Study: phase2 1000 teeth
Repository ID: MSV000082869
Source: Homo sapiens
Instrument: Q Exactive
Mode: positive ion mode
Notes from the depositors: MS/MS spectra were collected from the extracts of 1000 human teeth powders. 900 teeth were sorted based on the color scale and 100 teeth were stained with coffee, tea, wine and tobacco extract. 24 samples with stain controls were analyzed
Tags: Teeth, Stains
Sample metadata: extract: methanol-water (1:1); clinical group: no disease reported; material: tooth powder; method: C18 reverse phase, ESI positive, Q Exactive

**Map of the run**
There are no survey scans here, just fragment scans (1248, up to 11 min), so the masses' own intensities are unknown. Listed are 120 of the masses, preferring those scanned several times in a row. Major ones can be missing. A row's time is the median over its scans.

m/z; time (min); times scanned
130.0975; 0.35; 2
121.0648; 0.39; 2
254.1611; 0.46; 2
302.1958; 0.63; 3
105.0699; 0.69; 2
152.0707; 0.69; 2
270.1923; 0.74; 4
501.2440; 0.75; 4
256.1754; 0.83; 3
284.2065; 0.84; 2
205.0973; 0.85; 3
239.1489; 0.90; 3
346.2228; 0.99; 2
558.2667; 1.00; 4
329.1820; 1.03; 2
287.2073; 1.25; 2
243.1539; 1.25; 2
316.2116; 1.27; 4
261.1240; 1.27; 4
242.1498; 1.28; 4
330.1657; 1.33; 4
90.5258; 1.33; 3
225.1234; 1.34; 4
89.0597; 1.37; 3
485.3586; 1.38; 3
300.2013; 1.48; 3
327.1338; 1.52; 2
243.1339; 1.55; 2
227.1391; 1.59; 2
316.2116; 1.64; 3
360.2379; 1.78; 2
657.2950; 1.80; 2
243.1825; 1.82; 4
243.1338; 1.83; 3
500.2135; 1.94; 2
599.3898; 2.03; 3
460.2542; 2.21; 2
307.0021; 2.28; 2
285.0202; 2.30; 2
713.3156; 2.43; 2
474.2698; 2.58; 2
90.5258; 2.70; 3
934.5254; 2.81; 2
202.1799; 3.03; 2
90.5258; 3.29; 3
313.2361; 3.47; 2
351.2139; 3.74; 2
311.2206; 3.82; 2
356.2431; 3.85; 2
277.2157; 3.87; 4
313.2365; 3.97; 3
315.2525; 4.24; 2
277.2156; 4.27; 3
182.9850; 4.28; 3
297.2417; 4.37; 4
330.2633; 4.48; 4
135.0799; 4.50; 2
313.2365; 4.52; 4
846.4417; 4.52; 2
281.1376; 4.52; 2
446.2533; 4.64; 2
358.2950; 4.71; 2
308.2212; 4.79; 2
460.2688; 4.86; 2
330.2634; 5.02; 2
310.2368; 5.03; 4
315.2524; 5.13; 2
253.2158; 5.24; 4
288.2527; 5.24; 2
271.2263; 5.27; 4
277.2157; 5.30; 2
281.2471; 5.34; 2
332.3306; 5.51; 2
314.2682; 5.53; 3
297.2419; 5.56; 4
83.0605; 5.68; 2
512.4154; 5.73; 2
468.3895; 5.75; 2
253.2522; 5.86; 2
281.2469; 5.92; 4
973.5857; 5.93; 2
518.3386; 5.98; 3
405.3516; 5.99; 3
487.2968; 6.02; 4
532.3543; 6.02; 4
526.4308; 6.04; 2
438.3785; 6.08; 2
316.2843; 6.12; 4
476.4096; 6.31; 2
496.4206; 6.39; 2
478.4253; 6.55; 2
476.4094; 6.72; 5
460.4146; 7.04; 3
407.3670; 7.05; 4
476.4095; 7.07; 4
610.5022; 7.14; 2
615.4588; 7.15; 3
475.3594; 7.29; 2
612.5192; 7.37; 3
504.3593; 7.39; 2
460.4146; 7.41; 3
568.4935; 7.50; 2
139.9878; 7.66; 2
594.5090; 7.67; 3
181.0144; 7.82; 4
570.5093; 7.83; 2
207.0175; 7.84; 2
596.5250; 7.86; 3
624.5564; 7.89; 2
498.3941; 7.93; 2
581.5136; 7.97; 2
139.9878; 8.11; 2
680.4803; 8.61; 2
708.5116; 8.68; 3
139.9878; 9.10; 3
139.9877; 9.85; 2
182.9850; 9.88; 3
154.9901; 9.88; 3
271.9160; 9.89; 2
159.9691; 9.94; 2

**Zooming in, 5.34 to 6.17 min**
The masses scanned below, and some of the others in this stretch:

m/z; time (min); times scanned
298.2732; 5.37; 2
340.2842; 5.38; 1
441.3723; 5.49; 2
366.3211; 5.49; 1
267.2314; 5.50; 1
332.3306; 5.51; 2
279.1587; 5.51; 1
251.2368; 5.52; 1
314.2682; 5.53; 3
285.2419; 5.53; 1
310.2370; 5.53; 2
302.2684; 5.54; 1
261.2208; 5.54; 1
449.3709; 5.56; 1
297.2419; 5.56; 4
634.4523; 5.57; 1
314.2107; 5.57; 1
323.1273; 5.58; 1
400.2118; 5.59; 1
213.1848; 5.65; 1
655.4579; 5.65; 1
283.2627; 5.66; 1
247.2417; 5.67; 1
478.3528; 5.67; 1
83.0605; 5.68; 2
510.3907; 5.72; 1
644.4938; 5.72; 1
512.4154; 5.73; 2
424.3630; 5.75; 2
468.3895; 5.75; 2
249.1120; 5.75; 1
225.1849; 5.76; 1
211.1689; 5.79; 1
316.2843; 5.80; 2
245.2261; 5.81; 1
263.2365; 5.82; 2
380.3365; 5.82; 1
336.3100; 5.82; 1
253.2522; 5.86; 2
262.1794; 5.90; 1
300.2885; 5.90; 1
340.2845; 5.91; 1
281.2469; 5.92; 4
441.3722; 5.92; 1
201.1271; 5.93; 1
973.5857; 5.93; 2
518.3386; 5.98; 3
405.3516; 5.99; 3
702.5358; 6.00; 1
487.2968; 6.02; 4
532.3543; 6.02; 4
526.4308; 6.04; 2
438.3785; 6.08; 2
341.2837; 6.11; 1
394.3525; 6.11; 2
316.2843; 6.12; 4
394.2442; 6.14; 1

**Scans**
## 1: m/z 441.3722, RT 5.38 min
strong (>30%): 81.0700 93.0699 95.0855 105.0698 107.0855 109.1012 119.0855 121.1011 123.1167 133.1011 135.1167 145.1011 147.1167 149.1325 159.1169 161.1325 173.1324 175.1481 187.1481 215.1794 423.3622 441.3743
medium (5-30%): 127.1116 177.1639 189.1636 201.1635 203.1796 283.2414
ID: The ion is C30H49O2+. Confidence 1.00. Likely class: Prenol lipids.

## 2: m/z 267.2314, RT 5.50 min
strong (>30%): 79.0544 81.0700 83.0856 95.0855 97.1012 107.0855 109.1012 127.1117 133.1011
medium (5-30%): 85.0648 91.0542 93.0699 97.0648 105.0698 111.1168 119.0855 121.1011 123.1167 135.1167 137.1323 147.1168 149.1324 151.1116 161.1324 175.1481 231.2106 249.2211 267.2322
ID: The ion is C17H31O2+. Confidence 0.99.

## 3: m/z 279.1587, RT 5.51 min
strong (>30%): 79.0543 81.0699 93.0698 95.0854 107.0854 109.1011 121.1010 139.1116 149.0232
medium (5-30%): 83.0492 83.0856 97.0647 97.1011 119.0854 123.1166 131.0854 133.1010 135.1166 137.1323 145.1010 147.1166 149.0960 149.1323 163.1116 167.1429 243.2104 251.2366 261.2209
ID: C16H23O4+; most likely C16H22O4 as [M+H]+. No structure assigned. Confidence 0.94.

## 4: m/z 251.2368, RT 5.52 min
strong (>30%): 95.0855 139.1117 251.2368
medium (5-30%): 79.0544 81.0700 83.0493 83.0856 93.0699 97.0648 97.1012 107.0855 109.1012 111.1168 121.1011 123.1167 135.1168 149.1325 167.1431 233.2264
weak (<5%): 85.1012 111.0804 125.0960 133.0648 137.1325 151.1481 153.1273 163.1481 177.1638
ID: The ion is C17H31O+. Confidence 0.99.

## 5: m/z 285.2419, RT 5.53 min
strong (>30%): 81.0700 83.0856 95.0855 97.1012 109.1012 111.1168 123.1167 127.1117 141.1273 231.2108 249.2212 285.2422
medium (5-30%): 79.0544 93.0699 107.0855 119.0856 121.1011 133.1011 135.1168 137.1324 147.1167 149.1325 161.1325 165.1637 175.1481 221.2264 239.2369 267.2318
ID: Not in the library, but it fragments like 16-hydroxypalmitic acid (O=C(O)CCCCCCCCCCCCCCCO) offset by +12.0000 = +C. (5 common, 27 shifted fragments) Likely C17H32O3, observed as [M+H]+. The formula is firmer than the structure.

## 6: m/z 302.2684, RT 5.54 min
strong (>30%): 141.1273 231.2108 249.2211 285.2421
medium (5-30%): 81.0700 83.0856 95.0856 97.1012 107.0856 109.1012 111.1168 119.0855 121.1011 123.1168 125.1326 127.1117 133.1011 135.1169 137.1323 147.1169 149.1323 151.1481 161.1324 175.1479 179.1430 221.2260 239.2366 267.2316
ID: Comes out with scan 5, and together they fit one molecule, C17H32O3, as [M+H]+ there and [M+NH4]+ here. That would make the ion C17H36NO3+.

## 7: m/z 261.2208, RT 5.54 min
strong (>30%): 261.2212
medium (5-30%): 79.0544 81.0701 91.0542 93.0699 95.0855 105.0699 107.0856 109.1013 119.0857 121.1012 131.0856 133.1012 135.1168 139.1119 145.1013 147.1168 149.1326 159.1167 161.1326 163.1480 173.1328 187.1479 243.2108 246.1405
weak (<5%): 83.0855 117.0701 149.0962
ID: The ion is C18H29O+. Confidence 1.00. Likely class: Fatty Acyls.

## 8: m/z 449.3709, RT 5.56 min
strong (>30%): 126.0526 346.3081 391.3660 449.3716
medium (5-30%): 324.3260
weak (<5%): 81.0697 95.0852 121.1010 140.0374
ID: [M+Na]+ of C25H50N2O3; a weak lead is carboxymethyl-dimethyl-[3-(octadecanoylamino)propyl]azanium, CCCCCCCCCCCCCCCCCC(=O)NCCC[N+](C)(C)CC(=O)[O-] or something close to it. Confidence 0.58.

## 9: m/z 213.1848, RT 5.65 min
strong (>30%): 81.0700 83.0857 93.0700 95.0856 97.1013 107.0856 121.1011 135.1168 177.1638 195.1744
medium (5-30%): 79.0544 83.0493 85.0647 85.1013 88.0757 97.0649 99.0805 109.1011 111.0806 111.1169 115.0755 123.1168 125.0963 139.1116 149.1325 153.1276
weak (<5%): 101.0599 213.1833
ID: Precursor loses H2O to 195.1744, 2 H2O to 177.1638. [M+H]+ of C13H24O2; a weak lead is delta-Tridecalactone, CCCCCCCCC1CCCC(=O)O1 or something close to it. Confidence 0.58. Likely class: Lactones.

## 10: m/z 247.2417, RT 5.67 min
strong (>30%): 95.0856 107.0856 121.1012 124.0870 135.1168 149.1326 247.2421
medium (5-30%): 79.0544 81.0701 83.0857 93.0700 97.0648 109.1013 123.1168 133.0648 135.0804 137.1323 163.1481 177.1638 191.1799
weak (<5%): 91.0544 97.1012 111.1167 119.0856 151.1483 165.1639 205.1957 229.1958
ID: The ion is C18H31+. Confidence 1.00.

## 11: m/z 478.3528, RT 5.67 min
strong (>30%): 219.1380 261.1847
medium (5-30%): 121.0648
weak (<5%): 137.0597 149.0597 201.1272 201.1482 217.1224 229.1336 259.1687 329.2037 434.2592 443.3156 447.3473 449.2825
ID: Small ions: 121.0648 C8H9O+. Tentative formulas, best first: C28H48NO5+ 0.75. Top candidate: [M+H]+ of C28H47NO5. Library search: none.

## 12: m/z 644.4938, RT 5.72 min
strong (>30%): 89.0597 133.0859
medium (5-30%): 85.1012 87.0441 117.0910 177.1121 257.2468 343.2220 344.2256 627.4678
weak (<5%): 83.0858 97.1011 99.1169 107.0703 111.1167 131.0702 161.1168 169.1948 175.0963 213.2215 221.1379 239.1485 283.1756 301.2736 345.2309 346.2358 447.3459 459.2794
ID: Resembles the [M+NH4]+ spectrum of Polidocanol (CCCCCCCCCCCCOCCOCCOCCOCCOCCOCCOCCOCCOCCO, m/z 600.4681); the precursor differs by +C2H4O. (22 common, 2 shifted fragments) Ion C32H70NO11+, neutral C32H66O11. Treat the relationship as a lead only.

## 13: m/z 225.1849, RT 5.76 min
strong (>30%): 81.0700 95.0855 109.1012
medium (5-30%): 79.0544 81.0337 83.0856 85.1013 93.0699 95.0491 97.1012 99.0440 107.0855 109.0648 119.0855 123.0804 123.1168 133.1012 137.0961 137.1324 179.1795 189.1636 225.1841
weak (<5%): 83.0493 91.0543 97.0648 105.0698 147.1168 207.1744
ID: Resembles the [M+H]+ spectrum of FA 20:2 (m/z 309.2788); the precursor differs by -C6H12. 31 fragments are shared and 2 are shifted. Ion C14H25O2+, neutral C14H24O2. Most simply C6H12 fewer (shorter chain), position undetermined. The scaffold is a hypothesis.

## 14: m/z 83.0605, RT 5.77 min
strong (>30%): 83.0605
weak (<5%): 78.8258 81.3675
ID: Best ion formula, uncertain: C4H7N2+. This ion alone may not settle the call.

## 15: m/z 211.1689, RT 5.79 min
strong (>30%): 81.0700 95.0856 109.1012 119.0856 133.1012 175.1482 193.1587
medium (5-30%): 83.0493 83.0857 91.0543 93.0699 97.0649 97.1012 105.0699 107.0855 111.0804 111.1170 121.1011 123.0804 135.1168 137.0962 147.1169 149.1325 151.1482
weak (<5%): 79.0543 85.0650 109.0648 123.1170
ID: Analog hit: 3-hydroxylauric acid | CCCCCCCCCC(O)CC(=O)O | [M+H-H2O]+ | delta +12.0000 | +C. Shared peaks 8, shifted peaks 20. That gives C13H23O2+. Treat the relationship as a lead only.

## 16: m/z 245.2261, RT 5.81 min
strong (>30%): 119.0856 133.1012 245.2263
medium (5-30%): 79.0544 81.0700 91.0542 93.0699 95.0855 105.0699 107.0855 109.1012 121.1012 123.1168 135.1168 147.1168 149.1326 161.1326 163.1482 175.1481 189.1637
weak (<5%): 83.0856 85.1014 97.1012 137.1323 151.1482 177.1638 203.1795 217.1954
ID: The ion is C18H29+. Confidence 1.00.

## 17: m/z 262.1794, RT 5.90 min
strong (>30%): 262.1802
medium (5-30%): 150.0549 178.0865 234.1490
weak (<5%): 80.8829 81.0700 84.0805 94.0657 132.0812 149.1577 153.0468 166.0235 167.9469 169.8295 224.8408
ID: Precursor loses C2H4 to 234.1490. C16H24NO2+; most likely C16H23NO2 as [M+H]+. No structure assigned. Confidence 0.77.
Structure candidates for C16H23NO2 [M+H]+, most likely first: hexyl 1,2,3,4-tetrahydroquinoline-5-carboxylate, CCCCCCOC(=O)c1cccc2c1CCCN2: 0.26; ethyl 4-(4,4-dimethylpiperidin-1-yl)benzoate, CCOC(=O)c1ccc(N2CCC(C)(C)CC2)cc1: 0.22; hexyl 1,2,3,4-tetrahydroquinoline-6-carboxylate, CCCCCCOC(=O)c1ccc2c(c1)CCCN2: 0.04; none of these: 0.48

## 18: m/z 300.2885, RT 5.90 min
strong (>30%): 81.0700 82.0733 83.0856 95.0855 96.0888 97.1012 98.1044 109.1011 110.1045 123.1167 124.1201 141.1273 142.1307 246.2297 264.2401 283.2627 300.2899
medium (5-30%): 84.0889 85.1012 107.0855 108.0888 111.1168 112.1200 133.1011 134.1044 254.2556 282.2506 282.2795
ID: The ion is C18H38NO2+. Confidence 1.00.

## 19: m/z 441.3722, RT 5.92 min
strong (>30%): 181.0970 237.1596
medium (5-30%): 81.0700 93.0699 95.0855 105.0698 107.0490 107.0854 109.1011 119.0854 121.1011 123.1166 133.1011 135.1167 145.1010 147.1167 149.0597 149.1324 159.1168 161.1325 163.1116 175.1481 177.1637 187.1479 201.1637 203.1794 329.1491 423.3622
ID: The ion is C30H49O2+. Confidence 1.00.

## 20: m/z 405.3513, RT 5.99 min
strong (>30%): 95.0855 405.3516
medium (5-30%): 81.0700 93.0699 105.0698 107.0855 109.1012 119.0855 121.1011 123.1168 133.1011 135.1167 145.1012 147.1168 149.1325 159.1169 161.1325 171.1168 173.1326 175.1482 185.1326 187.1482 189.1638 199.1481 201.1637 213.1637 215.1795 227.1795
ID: The ion is C30H45+. Confidence 0.98.
Structure candidates for C30H48O2 [M+H-2H2O]+, most likely first: Ganodermadiol, CC(=CCCC(C)C1CCC2(C)C3=CCC4C(C)(CCC(O)C4(C)C)C3=CCC12C)CO: 0.11; none of these: 0.89

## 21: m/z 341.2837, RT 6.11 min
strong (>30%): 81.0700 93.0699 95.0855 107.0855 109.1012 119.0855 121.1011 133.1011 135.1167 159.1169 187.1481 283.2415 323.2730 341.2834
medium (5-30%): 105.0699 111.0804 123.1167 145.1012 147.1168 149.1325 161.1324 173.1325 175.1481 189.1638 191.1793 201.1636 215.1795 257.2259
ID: The ion is C24H37O+. Confidence 0.99.

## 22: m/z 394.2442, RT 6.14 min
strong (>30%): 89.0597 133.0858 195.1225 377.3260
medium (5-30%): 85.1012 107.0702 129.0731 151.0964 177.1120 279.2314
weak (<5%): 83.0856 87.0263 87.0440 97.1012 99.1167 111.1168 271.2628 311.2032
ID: Small ions: 151.0964 C6H15O4+, 133.0858 C6H13O3+, 107.0702 C4H11O3+, 89.0597 C4H9O2+, 85.1012 C6H13+. Often a marker: 133.0858 (polyethylene glycol unit), 89.0597 (polyethylene glycol unit); isomers are possible. Tentative formulas, best first: C18H36NO8+ 0.17. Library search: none.

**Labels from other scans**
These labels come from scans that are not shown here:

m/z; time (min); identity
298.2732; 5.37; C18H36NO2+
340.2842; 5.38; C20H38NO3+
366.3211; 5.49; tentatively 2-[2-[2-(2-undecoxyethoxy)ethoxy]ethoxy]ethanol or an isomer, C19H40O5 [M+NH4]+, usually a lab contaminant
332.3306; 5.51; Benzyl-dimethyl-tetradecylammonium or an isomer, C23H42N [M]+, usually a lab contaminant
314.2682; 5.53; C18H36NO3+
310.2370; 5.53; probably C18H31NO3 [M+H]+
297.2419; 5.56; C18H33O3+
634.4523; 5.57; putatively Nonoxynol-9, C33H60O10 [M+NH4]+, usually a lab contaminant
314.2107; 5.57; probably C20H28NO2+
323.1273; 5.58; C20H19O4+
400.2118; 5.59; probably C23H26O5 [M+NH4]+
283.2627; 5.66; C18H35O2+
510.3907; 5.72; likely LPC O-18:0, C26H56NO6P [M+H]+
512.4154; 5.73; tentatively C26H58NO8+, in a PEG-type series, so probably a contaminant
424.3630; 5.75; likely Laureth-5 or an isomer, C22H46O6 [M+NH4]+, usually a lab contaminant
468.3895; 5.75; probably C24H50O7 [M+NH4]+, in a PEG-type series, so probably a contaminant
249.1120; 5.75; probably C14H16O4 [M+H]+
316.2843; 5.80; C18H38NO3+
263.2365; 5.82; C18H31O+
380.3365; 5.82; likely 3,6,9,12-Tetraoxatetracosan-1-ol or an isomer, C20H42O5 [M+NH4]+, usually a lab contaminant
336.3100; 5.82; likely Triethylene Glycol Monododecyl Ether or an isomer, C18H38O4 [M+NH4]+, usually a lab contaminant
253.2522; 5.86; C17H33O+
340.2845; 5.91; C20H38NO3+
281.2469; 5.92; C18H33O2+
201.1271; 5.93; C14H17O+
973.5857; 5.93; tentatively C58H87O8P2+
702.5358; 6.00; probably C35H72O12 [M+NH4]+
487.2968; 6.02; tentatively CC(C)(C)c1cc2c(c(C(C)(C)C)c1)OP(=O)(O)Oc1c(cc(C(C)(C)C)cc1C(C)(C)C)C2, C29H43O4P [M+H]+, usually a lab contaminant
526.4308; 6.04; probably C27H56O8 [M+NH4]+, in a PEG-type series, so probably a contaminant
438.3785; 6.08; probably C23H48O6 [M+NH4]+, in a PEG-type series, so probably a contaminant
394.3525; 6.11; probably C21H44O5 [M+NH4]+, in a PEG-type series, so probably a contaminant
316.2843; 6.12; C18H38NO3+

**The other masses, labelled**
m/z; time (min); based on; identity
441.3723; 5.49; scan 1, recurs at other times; C30H49O2+ (perhaps background, or a peak's tail)
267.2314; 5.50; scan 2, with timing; probably [M+H-H2O]+ of the molecule that gives 285.2419 (C17H32O3)
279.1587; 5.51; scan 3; probably C16H22O4 [M+H]+
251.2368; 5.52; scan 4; C17H31O+
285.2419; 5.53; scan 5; probably C17H32O3 [M+H]+
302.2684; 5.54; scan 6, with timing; probably [M+NH4]+ of the molecule that gives 285.2419 (C17H32O3)
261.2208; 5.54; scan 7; C18H29O+
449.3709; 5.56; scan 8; tentatively carboxymethyl-dimethyl-[3-(octadecanoylamino)propyl]azanium or an isomer, C25H50N2O3 [M+Na]+, usually a lab contaminant
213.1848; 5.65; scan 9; tentatively delta-Tridecalactone or an isomer, C13H24O2 [M+H]+
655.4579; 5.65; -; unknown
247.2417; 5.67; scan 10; C18H31+
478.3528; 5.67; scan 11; unknown
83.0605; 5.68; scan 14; tentatively C4H7N2+
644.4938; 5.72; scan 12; probably C32H66O11 [M+NH4]+, in a PEG-type series, so probably a contaminant
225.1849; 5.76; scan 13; probably C14H24O2 [M+H]+
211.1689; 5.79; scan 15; C13H23O2+
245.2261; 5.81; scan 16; C18H29+
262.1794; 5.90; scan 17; probably C16H23NO2 [M+H]+
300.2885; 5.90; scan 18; C18H38NO2+
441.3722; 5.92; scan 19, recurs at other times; C30H49O2+ (perhaps background, or a peak's tail)
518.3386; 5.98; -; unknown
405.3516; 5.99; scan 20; C30H45+
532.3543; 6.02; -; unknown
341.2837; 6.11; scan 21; C24H37O+
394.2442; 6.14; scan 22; unknown

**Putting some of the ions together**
- At 5.53 min, 3 masses probably come from one molecule, C17H32O3: 285.2419 [M+H]+, 302.2684 [M+NH4]+ and 267.2314 [M+H-H2O]+.